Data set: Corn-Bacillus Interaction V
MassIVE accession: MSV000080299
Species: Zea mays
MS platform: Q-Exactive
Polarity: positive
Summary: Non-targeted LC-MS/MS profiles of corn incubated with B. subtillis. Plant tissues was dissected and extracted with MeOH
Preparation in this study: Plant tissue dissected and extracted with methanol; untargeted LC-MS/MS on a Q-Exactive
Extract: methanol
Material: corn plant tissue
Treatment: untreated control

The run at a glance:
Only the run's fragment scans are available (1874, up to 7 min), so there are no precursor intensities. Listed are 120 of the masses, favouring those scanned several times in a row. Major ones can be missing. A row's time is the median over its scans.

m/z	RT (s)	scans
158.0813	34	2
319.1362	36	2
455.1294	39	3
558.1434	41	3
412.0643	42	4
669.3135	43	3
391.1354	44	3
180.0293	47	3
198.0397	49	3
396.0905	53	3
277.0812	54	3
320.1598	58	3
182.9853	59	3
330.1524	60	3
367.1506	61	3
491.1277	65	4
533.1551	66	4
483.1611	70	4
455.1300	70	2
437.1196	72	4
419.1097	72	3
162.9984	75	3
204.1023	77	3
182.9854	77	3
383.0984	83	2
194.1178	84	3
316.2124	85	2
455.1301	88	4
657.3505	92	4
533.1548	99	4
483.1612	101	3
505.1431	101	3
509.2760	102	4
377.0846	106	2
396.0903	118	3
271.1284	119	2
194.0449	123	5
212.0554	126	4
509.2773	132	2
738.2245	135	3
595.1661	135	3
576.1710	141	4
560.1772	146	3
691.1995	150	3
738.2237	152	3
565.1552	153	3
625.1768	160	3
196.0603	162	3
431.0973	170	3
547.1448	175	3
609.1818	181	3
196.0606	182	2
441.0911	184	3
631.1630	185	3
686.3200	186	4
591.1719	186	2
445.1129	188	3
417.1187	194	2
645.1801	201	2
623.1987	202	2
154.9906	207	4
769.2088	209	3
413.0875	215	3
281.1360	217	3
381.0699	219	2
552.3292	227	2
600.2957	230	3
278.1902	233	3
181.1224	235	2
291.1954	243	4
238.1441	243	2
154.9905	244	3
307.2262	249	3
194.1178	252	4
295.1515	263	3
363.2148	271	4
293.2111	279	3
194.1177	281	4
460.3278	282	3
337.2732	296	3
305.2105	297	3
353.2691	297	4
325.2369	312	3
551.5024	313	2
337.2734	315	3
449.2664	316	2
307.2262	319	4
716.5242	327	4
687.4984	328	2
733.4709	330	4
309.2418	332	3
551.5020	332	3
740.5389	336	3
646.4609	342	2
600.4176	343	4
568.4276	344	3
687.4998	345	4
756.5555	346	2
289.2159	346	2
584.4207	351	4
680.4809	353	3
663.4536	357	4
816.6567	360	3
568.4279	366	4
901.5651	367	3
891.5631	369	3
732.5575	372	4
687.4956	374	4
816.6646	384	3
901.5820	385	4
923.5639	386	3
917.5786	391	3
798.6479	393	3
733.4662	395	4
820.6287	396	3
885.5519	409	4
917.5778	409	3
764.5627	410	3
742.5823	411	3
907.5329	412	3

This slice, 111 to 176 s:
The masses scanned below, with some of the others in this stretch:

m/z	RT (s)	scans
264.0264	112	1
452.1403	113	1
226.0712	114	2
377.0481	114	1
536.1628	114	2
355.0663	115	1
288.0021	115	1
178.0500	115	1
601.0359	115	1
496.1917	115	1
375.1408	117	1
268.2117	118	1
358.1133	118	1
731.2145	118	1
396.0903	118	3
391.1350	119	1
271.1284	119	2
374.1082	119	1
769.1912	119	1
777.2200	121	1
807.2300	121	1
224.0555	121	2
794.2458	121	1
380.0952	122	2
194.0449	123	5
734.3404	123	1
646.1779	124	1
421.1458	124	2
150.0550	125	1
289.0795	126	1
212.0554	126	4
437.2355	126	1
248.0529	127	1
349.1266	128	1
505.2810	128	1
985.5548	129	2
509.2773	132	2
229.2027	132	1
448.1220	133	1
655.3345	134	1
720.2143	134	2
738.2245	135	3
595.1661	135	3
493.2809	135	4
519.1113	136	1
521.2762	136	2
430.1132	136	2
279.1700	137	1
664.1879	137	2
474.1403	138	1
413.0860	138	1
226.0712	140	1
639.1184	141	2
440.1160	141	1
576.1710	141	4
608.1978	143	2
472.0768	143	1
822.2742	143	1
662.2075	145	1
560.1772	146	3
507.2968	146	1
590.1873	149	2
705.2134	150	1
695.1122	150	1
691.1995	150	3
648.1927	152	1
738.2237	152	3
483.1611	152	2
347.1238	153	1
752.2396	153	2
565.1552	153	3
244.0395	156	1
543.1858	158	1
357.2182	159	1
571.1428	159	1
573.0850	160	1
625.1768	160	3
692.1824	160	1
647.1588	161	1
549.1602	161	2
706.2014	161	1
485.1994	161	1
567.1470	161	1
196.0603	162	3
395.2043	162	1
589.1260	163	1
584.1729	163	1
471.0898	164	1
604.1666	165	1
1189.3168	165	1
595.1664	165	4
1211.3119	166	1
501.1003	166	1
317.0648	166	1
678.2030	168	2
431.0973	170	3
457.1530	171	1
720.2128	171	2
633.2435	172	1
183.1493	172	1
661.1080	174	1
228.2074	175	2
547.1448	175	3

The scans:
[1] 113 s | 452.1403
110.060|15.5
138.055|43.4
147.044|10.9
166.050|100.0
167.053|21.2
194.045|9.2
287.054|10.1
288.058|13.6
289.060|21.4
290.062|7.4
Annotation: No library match. No formula scored well.

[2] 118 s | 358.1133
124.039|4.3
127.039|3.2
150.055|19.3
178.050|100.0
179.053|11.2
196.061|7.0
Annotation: Likely HMBOA + O-Hex, COc1ccc2c(c1)OC(OC1OC(CO)C(O)C(O)C1O)C(=O)N2 or a close isomer (C15H19NO9, [M+H]+).
Peak assignments:
- m/z 124.039 C6H6NO2+
- m/z 150.055 C8H8NO2+
- m/z 178.050 C9H8NO3+
- m/z 196.061 C9H10NO4+

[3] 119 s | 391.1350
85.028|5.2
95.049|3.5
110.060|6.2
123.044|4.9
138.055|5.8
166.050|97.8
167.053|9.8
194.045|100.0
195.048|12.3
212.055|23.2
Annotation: [M+NH4]+ of C15H19NO10: DIMBOA + O-Hex, COc1ccc2c(c1)OC(OC1OC(CO)C(O)C(O)C1O)C(=O)N2O, or an isomer much like it. Class: Organooxygen compounds.
Peak assignments:
- m/z 85.028 C4H5O2+
- m/z 110.060 C6H8NO+
- m/z 123.044 C7H7O2+
- m/z 138.055 C7H8NO2+
- m/z 166.050 C8H8NO3+
- m/z 194.045 C9H8NO4+
- m/z 212.055 C9H10NO5+

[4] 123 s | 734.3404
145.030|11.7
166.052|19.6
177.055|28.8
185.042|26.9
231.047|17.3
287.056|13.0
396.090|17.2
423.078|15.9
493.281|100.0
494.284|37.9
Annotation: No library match. No formula scored well.

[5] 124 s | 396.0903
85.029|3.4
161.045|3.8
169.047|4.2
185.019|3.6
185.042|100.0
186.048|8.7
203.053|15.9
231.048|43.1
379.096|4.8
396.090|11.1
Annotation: Appears at about the same time as scan 3, and together they fit one molecule, C15H19NO10, as [M+NH4]+ there and [M+Na]+ here. Likely DIMBOA + O-Hex, COc1ccc2c(c1)OC(OC1OC(CO)C(O)C(O)C1O)C(=O)N2O or a close isomer (C15H19NO10, [M+Na]+).
Peak assignments:
- m/z 169.047 C6H10NaO4+
- m/z 185.042 C6H10NaO5+
- m/z 203.053 C6H12NaO6+
- m/z 231.048 C7H12NaO7+
- m/z 396.090 C15H19NNaO10+ precursor

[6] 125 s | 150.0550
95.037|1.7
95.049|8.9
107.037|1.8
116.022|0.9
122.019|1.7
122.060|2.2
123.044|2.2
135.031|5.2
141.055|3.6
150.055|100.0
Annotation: C8H8NO2+; most likely C8H7NO2 as [M+H]+. No structure assigned.
Peak assignments:
- m/z 95.037 C5H5NO+•
- m/z 95.049 C6H7O+ loss of C2HNO
- m/z 107.037 C6H5NO+•
- m/z 122.060 C7H8NO+ loss of CO
- m/z 123.044 C7H7O2+ loss of HCN
- m/z 135.031 C7H5NO2+•
- m/z 150.055 C8H8NO2+ precursor

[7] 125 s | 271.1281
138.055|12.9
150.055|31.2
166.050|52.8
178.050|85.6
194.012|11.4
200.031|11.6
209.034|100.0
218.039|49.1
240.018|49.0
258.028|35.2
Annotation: Ion formula probably C12H19N2O5+. This scan alone may not settle the call. Some main peaks are unassigned, so the spectrum may be mixed.

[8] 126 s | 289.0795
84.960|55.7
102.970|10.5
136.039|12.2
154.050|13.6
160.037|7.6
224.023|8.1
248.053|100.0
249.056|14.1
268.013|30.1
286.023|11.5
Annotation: Ion formula probably C12H14N2NaO5+. This ion alone may not settle the call.
Peak assignments:
- m/z 136.039 C7H6NO2+
- m/z 154.050 C7H8NO3+
- m/z 160.037 C7H7NNaO2+
- m/z 248.053 C10H11NNaO5+ loss of C2H3N

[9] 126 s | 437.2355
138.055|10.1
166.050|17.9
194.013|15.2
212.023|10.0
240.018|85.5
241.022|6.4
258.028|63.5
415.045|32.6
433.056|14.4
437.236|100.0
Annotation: Ion formula probably C18H38NaO10+. This ion alone may not settle the call.

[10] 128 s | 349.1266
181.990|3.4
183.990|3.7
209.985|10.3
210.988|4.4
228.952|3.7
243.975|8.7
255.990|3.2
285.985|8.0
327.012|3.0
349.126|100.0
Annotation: Ion formula probably C16H22NaO7+. This ion alone may not settle the call.

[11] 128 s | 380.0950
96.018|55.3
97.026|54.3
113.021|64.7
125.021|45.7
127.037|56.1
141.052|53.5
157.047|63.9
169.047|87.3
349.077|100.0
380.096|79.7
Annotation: Appears at about the same time as scan 2, and the two masses fit one molecule, C15H19NO9, as [M+H]+ there and [M+Na]+ here. So this ion is probably C15H19NNaO9+.
Peak assignments:
- m/z 97.026 C3H6NaO2+
- m/z 113.021 C3H6NaO3+
- m/z 125.021 C4H6NaO3+
- m/z 127.037 C4H8NaO3+
- m/z 141.052 C5H10NaO3+
- m/z 157.047 C5H10NaO4+
- m/z 169.047 C6H10NaO4+
- m/z 349.077 C14H16NNaO8+•
- m/z 380.096 C15H19NNaO9+ precursor
Possible structures for C15H19NO9 [M+Na]+ (probability):
- CON1C(=O)C(OC2OC(CO)C(O)C(O)C2O)Oc2ccccc21: 0.45
- not listed: 0.55

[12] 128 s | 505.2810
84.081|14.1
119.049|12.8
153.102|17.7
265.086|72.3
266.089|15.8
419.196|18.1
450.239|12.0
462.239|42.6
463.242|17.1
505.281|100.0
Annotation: Ion formula probably C29H37N4O4+.
Peak assignments:
- m/z 84.081 C5H10N+
- m/z 119.049 C8H7O+
- m/z 153.102 C8H13N2O+
- m/z 265.086 C17H13O3+
- m/z 419.196 C25H27N2O4+ loss of C4H10N2
- m/z 450.239 C26H32N3O4+ loss of C3H5N
- m/z 462.239 C27H32N3O4+ loss of C2H5N
- m/z 505.281 C29H37N4O4+ precursor

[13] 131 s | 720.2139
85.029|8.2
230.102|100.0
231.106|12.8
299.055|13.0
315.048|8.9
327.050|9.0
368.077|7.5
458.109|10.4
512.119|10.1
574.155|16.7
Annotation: Ion formula probably C33H38NO17+. This ion alone may not settle the call.
Peak assignments:
- m/z 85.029 C4H5O2+
- m/z 230.102 C10H16NO5+
- m/z 299.055 C16H11O6+
- m/z 315.048 C16H11O7+
- m/z 327.050 C17H11O7+
- m/z 368.077 C19H14NO7+
- m/z 458.109 C22H20NO10+
- m/z 512.119 C25H22NO11+
- m/z 574.155 C27H28NO13+

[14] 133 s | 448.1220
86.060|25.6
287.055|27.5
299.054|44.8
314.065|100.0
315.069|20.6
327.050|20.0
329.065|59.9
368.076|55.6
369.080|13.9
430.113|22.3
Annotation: C21H22NO10+; most likely C21H21NO10 as [M+H]+. No structure assigned. This scan alone may not settle the call.
Peak assignments:
- m/z 86.060 C4H8NO+
- m/z 287.055 C15H11O6+
- m/z 299.054 C16H11O6+
- m/z 314.065 C16H12NO6+
- m/z 327.050 C17H11O7+
- m/z 329.065 C17H13O7+
- m/z 368.076 C19H14NO7+
- m/z 430.113 C21H20NO9+ loss of H2O

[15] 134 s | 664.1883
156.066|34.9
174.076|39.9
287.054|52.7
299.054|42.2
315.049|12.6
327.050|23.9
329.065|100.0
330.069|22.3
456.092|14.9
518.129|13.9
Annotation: C30H34NO16+; most likely C30H33NO16 as [M+H]+. No structure assigned.
Peak assignments:
- m/z 156.066 C7H10NO3+
- m/z 174.076 C7H12NO4+
- m/z 287.054 C15H11O6+
- m/z 299.054 C16H11O6+
- m/z 315.049 C16H11O7+
- m/z 327.050 C17H11O7+
- m/z 329.065 C17H13O7+
- m/z 456.092 C22H18NO10+
- m/z 518.129 C24H24NO12+

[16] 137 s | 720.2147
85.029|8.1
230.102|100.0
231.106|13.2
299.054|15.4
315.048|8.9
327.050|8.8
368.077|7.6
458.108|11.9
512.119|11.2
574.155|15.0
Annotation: Ion formula probably C33H38NO17+. This ion alone may not settle the call.
Peak assignments:
- m/z 85.029 C4H5O2+
- m/z 230.102 C10H16NO5+
- m/z 299.054 C16H11O6+
- m/z 315.048 C16H11O7+
- m/z 327.050 C17H11O7+
- m/z 368.077 C19H14NO7+
- m/z 458.108 C22H20NO10+
- m/z 512.119 C25H22NO11+
- m/z 574.155 C27H28NO13+

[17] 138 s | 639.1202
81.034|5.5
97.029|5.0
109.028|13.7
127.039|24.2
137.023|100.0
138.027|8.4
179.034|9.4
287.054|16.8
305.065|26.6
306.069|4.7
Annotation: Ion formula probably C27H27O18+.
Peak assignments:
- m/z 81.034 C5H5O+
- m/z 97.029 C5H5O2+
- m/z 109.028 C6H5O2+
- m/z 127.039 C6H7O3+
- m/z 137.023 C7H5O3+
- m/z 179.034 C9H7O4+
- m/z 287.054 C15H11O6+
- m/z 305.065 C15H13O7+

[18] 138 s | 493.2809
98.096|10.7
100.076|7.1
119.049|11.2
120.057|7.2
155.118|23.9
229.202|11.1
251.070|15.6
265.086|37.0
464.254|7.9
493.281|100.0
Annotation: [M+H]+ of C28H36N4O4; a weak lead is O=C1C2c3cc(ccc3OC2c2ccc(O)cc2)C2CC(O)=NCCCN1CCCCNCCCN2 or something close to it. Class: 2-arylbenzofuran flavonoids.
Peak assignments:
- m/z 98.096 C6H12N+
- m/z 100.076 C5H10NO+
- m/z 119.049 C8H7O+
- m/z 120.057 C8H8O+•
- m/z 155.118 C8H15N2O+
- m/z 229.202 C11H25N4O+
- m/z 251.070 C16H11O3+
- m/z 265.086 C17H13O3+
- m/z 464.254 C27H34N3O4+ loss of CH3N
- m/z 493.281 C28H37N4O4+ precursor
Possible structures for C28H36N4O4 [M+H]+ (probability):
- O=C1C2c3cc(ccc3OC2c2ccc(O)cc2)C2CC(O)=NCCCN1CCCCNCCCN2: 0.35
- O=C1CC2NCCCNCCCCN(CCCN1)C(=O)C=Cc1ccc(O)c(c1)Oc1ccc2cc1: 0.12
- O=C1CC2NCCCNCCCCN(CCCN1)C(=O)C1c3c(cccc32)OC1c1ccc(O)cc1: 0.11
- O=C1CC2NCCCCNCCCN(CCCN1)C(=O)C1c3cc2ccc3OC1c1ccc(O)cc1: 0.06
- not listed: 0.36

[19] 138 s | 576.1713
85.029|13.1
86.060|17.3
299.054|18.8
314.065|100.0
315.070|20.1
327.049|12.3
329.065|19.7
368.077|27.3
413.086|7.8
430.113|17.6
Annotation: Ion formula probably C27H30NO13+. This scan alone may not settle the call.
Peak assignments:
- m/z 85.029 C4H5O2+
- m/z 86.060 C4H8NO+
- m/z 299.054 C16H11O6+
- m/z 314.065 C16H12NO6+
- m/z 327.049 C17H11O7+
- m/z 329.065 C17H13O7+
- m/z 368.077 C19H14NO7+
- m/z 413.086 C21H17O9+
- m/z 430.113 C21H20NO9+

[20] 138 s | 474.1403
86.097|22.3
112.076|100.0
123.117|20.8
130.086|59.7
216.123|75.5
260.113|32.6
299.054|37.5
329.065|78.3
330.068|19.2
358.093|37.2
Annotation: C23H24NO10+; most likely C23H23NO10 as [M+H]+. No structure assigned.
Peak assignments:
- m/z 86.097 C5H12N+
- m/z 112.076 C6H10NO+
- m/z 123.117 C9H15+
- m/z 130.086 C6H12NO2+
- m/z 260.113 C11H18NO6+
- m/z 299.054 C16H11O6+
- m/z 329.065 C17H13O7+
- m/z 358.093 C18H16NO7+

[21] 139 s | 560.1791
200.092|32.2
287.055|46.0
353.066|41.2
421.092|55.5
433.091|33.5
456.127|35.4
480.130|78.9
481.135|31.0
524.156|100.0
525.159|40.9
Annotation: C27H30NO12+; most likely C27H29NO12 as [M+H]+. No structure assigned.
Peak assignments:
- m/z 200.092 C9H14NO4+
- m/z 287.055 C15H11O6+
- m/z 353.066 C19H13O7+
- m/z 433.091 C24H17O8+
- m/z 480.130 C25H22NO9+
- m/z 524.156 C27H26NO10+ loss of 2 H2O

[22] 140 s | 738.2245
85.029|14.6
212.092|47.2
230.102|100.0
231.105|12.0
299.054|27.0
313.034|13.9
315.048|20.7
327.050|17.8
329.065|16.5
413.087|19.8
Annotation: C33H40NO18+; most likely C33H39NO18 as [M+H]+. No structure assigned.
Peak assignments:
- m/z 85.029 C4H5O2+
- m/z 212.092 C10H14NO4+
- m/z 230.102 C10H16NO5+
- m/z 299.054 C16H11O6+
- m/z 313.034 C16H9O7+
- m/z 315.048 C16H11O7+
- m/z 327.050 C17H11O7+
- m/z 329.065 C17H13O7+
- m/z 413.087 C21H17O9+

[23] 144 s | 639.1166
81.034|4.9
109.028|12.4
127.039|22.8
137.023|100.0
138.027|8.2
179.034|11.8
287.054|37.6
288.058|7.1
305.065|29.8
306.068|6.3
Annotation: C27H27O18+; most likely C27H26O18 as [M+H]+. No structure assigned.
Peak assignments:
- m/z 81.034 C5H5O+
- m/z 109.028 C6H5O2+
- m/z 127.039 C6H7O3+
- m/z 137.023 C7H5O3+
- m/z 179.034 C9H7O4+
- m/z 287.054 C15H11O6+
- m/z 305.065 C15H13O7+
Possible structures for C27H26O18 [M+H]+ (probability):
- O=C(O)CC(=O)OCC1OC(OC2=C(c3ccc(O)c(O)c3)OC3C=C(O)C=C(O)C3C2=O)C(O)C(OC(=O)CC(=O)O)C1O (in silico): 0.10
- O=C(O)CC(=O)OCC1OC(OC2=C(c3ccc(O)c(O)c3)OC3C=C(O)C=C(O)C3C2=O)C(O)C(O)C1OC(=O)CC(=O)O (in silico): 0.05
- not listed: 0.85

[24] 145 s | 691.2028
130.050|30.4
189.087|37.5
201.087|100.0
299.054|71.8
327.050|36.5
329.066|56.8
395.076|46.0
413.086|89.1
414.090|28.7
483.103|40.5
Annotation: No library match. No formula scored well. Small ions: 130.050 C5H8NO3+.

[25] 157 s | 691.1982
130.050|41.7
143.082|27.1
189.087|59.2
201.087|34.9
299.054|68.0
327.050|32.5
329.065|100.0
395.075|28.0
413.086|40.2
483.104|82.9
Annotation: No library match. No formula scored well. Small ions: 130.050 C5H8NO3+.

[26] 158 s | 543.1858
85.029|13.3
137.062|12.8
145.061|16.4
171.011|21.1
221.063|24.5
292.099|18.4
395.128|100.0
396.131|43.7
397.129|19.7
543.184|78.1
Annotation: Ion formula probably C26H32NaO11+. This scan alone may not settle the call.
Peak assignments:
- m/z 85.029 C4H5O2+
- m/z 221.063 C6H14NaO7+
- m/z 397.129 C22H21O7+
- m/z 543.184 C26H32NaO11+ precursor

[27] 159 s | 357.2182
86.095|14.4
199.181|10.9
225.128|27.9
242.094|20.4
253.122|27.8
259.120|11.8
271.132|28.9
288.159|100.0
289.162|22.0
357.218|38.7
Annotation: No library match. Candidate ion formulas, none certain: C21H29N2O3+ 0.36.

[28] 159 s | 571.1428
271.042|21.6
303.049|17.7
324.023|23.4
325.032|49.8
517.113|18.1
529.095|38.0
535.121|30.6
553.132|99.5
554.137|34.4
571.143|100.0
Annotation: [M+Na]+ of C26H28O13; a weak lead is Chrysin 6-C-glucoside 8-C-arabinoside, O=c1cc(-c2ccccc2)oc2c(C3OCC(O)C(O)C3O)c(O)c(C3OC(CO)C(O)C(O)C3O)c(O)c12 or something close to it. Class: Flavonoids.
Peak assignments:
- m/z 271.042 C9H12NaO8+
- m/z 324.023 C15H9NaO7+•
- m/z 325.032 C15H10NaO7+
- m/z 529.095 C23H22NaO13+ loss of C3H6
- m/z 553.132 C26H26NaO12+ loss of H2O
- m/z 571.143 C26H28NaO13+ precursor

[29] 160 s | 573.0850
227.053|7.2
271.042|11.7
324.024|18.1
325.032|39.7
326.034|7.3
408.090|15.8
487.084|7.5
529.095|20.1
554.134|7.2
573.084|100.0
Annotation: [M+Na]+ of C24H22O15; a weak lead is Quercetin 3-O-malonylglucoside, O=C(O)CC(=O)OCC1OC(Oc2c(-c3ccc(O)c(O)c3)oc3cc(O)cc(O)c3c2=O)C(O)C(O)C1O or something close to it. Class: Flavonoids.
Peak assignments:
- m/z 227.053 C8H12NaO6+
- m/z 271.042 C9H12NaO8+
- m/z 324.024 C15H9NaO7+•
- m/z 325.032 C15H10NaO7+
- m/z 487.084 C21H20NaO12+ loss of C3H2O3
- m/z 529.095 C23H22NaO13+ loss of CO2
- m/z 573.084 C24H22NaO15+ precursor

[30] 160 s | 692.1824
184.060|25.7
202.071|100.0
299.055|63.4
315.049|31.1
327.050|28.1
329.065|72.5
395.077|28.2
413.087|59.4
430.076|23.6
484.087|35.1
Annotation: Ion formula probably C31H34NO17+.
Peak assignments:
- m/z 184.060 C8H10NO4+
- m/z 202.071 C8H12NO5+
- m/z 299.055 C16H11O6+
- m/z 315.049 C16H11O7+
- m/z 327.050 C17H11O7+
- m/z 329.065 C17H13O7+
- m/z 395.077 C21H15O8+
- m/z 413.087 C21H17O9+
- m/z 430.076 C20H16NO10+
- m/z 484.087 C23H18NO11+

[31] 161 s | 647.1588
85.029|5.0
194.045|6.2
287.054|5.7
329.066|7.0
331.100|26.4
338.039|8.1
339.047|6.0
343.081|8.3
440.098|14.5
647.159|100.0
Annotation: Likely isorhamnetin-3-O-rutinoside, COc1cc(-c2oc3cc(O)cc(O)c3c(=O)c2OC2OC(COC3OC(C)C(O)C(O)C3O)C(O)C(O)C2O)ccc1O or a close isomer (C28H32O16, [M+Na]+).
Peak assignments:
- m/z 85.029 C4H5O2+
- m/z 329.066 C17H13O7+
- m/z 331.100 C12H20NaO9+
- m/z 338.039 C16H11NaO7+•
- m/z 339.047 C16H12NaO7+
- m/z 647.159 C28H32NaO16+ precursor

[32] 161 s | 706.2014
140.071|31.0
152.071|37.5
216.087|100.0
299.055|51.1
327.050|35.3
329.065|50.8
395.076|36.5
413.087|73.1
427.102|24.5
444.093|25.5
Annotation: Ion formula probably C32H36NO17+.
Peak assignments:
- m/z 140.071 C7H10NO2+
- m/z 152.071 C8H10NO2+
- m/z 216.087 C9H14NO5+
- m/z 299.055 C16H11O6+
- m/z 327.050 C17H11O7+
- m/z 329.065 C17H13O7+
- m/z 395.076 C21H15O8+
- m/z 413.087 C21H17O9+
- m/z 427.102 C22H19O9+
- m/z 444.093 C21H18NO10+

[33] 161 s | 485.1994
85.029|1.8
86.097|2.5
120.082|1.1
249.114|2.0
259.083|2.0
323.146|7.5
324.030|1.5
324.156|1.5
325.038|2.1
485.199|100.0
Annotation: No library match. No formula scored well. Losses from the precursor: C6H10O5 to 323.146. Small ions: 120.082 C8H10N+, 86.097 C5H12N+, 85.029 C4H5O2+.

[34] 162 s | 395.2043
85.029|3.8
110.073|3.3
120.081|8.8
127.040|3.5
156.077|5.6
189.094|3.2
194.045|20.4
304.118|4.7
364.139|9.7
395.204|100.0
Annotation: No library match. No formula scored well. Small ions: 120.081 C8H10N+, 85.029 C4H5O2+.

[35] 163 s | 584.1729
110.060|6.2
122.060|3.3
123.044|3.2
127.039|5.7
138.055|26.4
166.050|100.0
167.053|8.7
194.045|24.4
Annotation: Ion formula probably C24H30N3O14+.
Peak assignments:
- m/z 110.060 C6H8NO+
- m/z 127.039 C6H7O3+
- m/z 138.055 C7H8NO2+
- m/z 166.050 C8H8NO3+
- m/z 194.045 C9H8NO4+

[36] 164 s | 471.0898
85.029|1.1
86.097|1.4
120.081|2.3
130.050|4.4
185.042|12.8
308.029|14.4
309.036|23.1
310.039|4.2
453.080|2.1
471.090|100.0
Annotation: Likely Kaempferol-3-O-glucoside, O=c1c(OC2OC(CO)C(O)C(O)C2O)c(-c2ccc(O)cc2)oc2cc(O)cc(O)c12 or a close isomer (C21H20O11, [M+Na]+). Class: Flavonoids.
Peak assignments:
- m/z 85.029 C4H5O2+
- m/z 185.042 C6H10NaO5+
- m/z 308.029 C15H9NaO6+•
- m/z 309.036 C15H10NaO6+
- m/z 453.080 C21H18NaO10+ loss of H2O
- m/z 471.090 C21H20NaO11+ precursor

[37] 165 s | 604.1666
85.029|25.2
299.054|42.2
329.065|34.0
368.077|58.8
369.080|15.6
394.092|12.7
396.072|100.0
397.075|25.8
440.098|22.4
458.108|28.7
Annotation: C28H30NO14+; most likely C28H29NO14 as [M+H]+. No structure assigned. Class: Flavonoids.
Peak assignments:
- m/z 85.029 C4H5O2+
- m/z 299.054 C16H11O6+
- m/z 329.065 C17H13O7+
- m/z 368.077 C19H14NO7+
- m/z 394.092 C21H16NO7+
- m/z 396.072 C20H14NO8+
- m/z 440.098 C22H18NO9+
- m/z 458.108 C22H20NO10+

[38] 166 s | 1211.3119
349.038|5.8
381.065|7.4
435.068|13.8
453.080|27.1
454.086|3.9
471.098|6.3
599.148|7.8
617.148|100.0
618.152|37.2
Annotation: Ion formula C54H60NaO30+; adduct and structure open. Some main peaks are unassigned, so the spectrum may be mixed.

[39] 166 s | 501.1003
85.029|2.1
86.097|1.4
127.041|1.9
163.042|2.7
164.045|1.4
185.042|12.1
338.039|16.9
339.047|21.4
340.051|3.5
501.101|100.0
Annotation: [M+Na]+ of C22H22O12; a weak lead is Isorhamnetin-3-O-glucoside, COc1cc(-c2oc3cc(O)cc(O)c3c(=O)c2OC2OC(CO)C(O)C(O)C2O)ccc1O or something close to it. Class: Flavonoids.
Peak assignments:
- m/z 85.029 C4H5O2+
- m/z 185.042 C6H10NaO5+
- m/z 338.039 C16H11NaO7+•
- m/z 339.047 C16H12NaO7+
- m/z 501.101 C22H22NaO12+ precursor

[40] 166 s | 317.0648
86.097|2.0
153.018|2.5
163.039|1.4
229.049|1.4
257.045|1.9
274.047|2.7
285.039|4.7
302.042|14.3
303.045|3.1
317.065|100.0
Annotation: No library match. No formula scored well. Losses from the precursor: CH4O to 285.039, C2H4O2 to 257.045. Small ions: 86.097 C5H12N+.

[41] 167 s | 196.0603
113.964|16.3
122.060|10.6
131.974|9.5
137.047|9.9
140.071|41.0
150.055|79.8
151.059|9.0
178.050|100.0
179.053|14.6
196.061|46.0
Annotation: C9H10NO4+; most likely C9H9NO4 as [M+H]+. No structure assigned.
Peak assignments:
- m/z 122.060 C7H8NO+ loss of C2H2O3
- m/z 140.071 C7H10NO2+ loss of C2O2
- m/z 150.055 C8H8NO2+ loss of CH2O2
- m/z 178.050 C9H8NO3+ loss of H2O
- m/z 196.061 C9H10NO4+ precursor
Possible structures for C9H9NO4 [M+H]+ (probability):
- 2-Hydroxy-7-methoxy-2H-1,4-benzoxazin-3(4H)-one, COc1ccc2c(c1)OC(O)C(=O)N2: 0.42
- not listed: 0.58

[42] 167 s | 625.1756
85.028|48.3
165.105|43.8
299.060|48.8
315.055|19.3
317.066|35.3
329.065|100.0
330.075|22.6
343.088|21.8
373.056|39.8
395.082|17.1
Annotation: Elutes with scan 31, and together they fit one molecule, C28H32O16, as [M+Na]+ there and [M+H]+ here. The ion is then C28H33O16+.
Peak assignments:
- m/z 85.028 C4H5O2+
- m/z 299.060 C9H15O11+
- m/z 315.055 C9H15O12+
- m/z 317.066 C16H13O7+
- m/z 329.065 C17H13O7+
- m/z 330.075 C17H14O7+•
- m/z 343.088 C11H19O12+
- m/z 373.056 C18H13O9+
- m/z 395.082 C14H19O13+

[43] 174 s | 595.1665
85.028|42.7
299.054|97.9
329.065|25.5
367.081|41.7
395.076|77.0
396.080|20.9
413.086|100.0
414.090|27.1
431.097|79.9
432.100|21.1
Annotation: Ion formula C27H31O15+; adduct and structure open.
Peak assignments:
- m/z 85.028 C4H5O2+
- m/z 299.054 C16H11O6+
- m/z 329.065 C17H13O7+
- m/z 367.081 C20H15O7+
- m/z 413.086 C21H17O9+
- m/z 431.097 C21H19O10+

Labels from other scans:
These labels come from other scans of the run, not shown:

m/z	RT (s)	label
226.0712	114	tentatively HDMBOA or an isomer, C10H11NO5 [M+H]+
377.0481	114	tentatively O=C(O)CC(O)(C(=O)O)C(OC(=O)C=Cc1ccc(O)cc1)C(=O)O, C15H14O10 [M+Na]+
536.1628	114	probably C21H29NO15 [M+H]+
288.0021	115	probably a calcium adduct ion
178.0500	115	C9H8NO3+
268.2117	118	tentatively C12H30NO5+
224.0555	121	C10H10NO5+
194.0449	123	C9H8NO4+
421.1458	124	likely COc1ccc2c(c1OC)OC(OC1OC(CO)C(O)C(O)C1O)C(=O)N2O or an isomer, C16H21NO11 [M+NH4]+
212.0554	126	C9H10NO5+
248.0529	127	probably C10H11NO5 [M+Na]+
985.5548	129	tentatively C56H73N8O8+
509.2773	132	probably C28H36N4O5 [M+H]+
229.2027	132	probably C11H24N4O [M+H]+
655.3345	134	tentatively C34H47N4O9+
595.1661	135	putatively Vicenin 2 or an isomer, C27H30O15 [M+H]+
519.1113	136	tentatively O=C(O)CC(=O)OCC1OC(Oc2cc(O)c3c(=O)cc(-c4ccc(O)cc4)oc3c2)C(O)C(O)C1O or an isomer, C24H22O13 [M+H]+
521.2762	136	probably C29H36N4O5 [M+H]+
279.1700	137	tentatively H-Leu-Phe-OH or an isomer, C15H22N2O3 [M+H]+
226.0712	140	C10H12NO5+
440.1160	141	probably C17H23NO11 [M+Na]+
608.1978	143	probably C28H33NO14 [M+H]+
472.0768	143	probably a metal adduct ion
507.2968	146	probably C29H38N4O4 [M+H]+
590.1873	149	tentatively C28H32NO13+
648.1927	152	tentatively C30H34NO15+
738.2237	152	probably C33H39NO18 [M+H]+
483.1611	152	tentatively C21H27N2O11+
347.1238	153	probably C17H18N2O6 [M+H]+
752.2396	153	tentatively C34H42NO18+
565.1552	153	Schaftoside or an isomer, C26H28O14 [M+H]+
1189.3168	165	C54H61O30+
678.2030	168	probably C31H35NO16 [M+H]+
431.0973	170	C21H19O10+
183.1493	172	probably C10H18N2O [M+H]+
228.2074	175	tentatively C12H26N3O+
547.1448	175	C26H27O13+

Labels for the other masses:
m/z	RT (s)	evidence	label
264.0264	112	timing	probably [M+K]+ of the molecule that gives 226.0712 (tentatively HDMBOA or an isomer)
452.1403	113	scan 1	unknown
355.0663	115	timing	probably [M+H]+ of the molecule that gives 377.0481 (C15H14O10)
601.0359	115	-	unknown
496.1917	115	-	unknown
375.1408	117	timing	probably [M+NH4]+ of the molecule that gives 358.1133 (likely HMBOA + O-Hex or an isomer)
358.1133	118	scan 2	likely HMBOA + O-Hex or an isomer, C15H19NO9 [M+H]+
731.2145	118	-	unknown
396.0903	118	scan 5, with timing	probably [M+Na]+ of the molecule that gives 391.1350 (DIMBOA + O-Hex or an isomer)
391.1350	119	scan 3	DIMBOA + O-Hex or an isomer, C15H19NO10 [M+NH4]+
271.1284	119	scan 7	tentatively C12H19N2O5+ (the spectrum may be mixed)
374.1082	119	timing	probably [M+H]+ of the molecule that gives 391.1350 (DIMBOA + O-Hex or an isomer)
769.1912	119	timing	probably [2M+Na]+ of the molecule that gives 391.1350 (DIMBOA + O-Hex or an isomer)
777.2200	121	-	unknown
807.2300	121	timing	probably [2M+H]+ of the molecule that gives 421.1458 (C16H21NO11)
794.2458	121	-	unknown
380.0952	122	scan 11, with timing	probably [M+Na]+ of the molecule that gives 358.1133 (likely HMBOA + O-Hex or an isomer)
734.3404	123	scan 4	unknown
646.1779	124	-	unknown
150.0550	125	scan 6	probably C8H7NO2 [M+H]+
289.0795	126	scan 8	tentatively C12H14N2NaO5+
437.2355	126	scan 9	tentatively C18H38NaO10+
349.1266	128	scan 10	tentatively C16H22NaO7+
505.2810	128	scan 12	tentatively C29H37N4O4+
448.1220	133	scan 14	probably C21H21NO10 [M+H]+
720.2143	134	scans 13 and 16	tentatively C33H38NO17+
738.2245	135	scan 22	probably C33H39NO18 [M+H]+
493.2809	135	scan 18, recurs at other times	tentatively O=C1C2c3cc(ccc3OC2c2ccc(O)cc2)C2CC(O)=NCCCN1CCCCNCCCN2 or an isomer, C28H36N4O4 [M+H]+ (perhaps background, or a peak's tail)
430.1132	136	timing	probably [M+H-H2O]+ of the molecule that gives 448.1220 (C21H21NO10)
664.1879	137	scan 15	probably C30H33NO16 [M+H]+
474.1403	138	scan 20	probably C23H23NO10 [M+H]+
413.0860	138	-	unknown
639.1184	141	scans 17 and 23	probably C27H26O18 [M+H]+
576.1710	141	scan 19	tentatively C27H30NO13+
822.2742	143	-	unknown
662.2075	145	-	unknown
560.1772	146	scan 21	probably C27H29NO12 [M+H]+
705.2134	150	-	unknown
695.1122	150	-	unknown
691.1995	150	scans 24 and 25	unknown
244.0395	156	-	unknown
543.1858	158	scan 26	tentatively C26H32NaO11+
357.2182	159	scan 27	unknown
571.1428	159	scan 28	tentatively Chrysin 6-C-glucoside 8-C-arabinoside or an isomer, C26H28O13 [M+Na]+
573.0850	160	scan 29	tentatively Quercetin 3-O-malonylglucoside or an isomer, C24H22O15 [M+Na]+
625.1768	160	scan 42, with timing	probably [M+H]+ of the molecule that gives 647.1588 (likely isorhamnetin-3-O-rutinoside or an isomer)
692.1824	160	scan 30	tentatively C31H34NO17+
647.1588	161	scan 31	likely isorhamnetin-3-O-rutinoside or an isomer, C28H32O16 [M+Na]+
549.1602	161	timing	probably [M+H]+ of the molecule that gives 571.1428 (tentatively Chrysin 6-C-glucoside 8-C-arabinoside or an isomer)
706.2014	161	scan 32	tentatively C32H36NO17+
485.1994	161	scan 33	unknown
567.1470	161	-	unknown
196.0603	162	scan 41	probably C9H9NO4 [M+H]+
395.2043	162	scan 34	unknown
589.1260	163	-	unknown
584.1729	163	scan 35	tentatively C24H30N3O14+
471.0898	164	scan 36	likely Kaempferol-3-O-glucoside or an isomer, C21H20O11 [M+Na]+
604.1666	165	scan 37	probably C28H29NO14 [M+H]+
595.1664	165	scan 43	C27H31O15+
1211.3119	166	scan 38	probably C54H60NaO30+ (the spectrum may be mixed)
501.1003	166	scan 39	tentatively Isorhamnetin-3-O-glucoside or an isomer, C22H22O12 [M+Na]+
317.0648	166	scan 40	unknown
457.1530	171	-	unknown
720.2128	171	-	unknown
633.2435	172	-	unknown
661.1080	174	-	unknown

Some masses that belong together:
- At 114 s, 2 masses probably come from one molecule, tentatively HDMBOA or an isomer (C10H11NO5): 226.0712 [M+H]+ and 264.0264 [M+K]+.
- At 114 s, 2 masses probably come from one molecule, tentatively O=C(O)CC(O)(C(=O)O)C(OC(=O)C=Cc1ccc(O)cc1)C(=O)O (C15H14O10): 377.0481 [M+Na]+ and 355.0663 [M+H]+.
- At 118 s, 3 masses probably come from one molecule, likely HMBOA + O-Hex or an isomer (C15H19NO9): 358.1133 [M+H]+, 380.0952 [M+Na]+ and 375.1408 [M+NH4]+.
- At 119 s, 4 masses probably come from one molecule, DIMBOA + O-Hex or an isomer (C15H19NO10): 391.1350 [M+NH4]+, 374.1082 [M+H]+, 396.0903 [M+Na]+ and 769.1912 [2M+Na]+.
- At 124 s, 2 masses probably come from one molecule, likely COc1ccc2c(c1OC)OC(OC1OC(CO)C(O)C(O)C1O)C(=O)N2O or an isomer (C16H21NO11): 421.1458 [M+NH4]+ and 807.2300 [2M+H]+.
- At 133 s, 2 masses probably come from one molecule, C21H21NO10: 448.1220 [M+H]+ and 430.1132 [M+H-H2O]+.
- At 159 s, 2 masses probably come from one molecule, tentatively Chrysin 6-C-glucoside 8-C-arabinoside or an isomer (C26H28O13): 571.1428 [M+Na]+ and 549.1602 [M+H]+.
- At 161 s, 2 masses probably come from one molecule, likely isorhamnetin-3-O-rutinoside or an isomer (C28H32O16): 647.1588 [M+Na]+ and 625.1768 [M+H]+.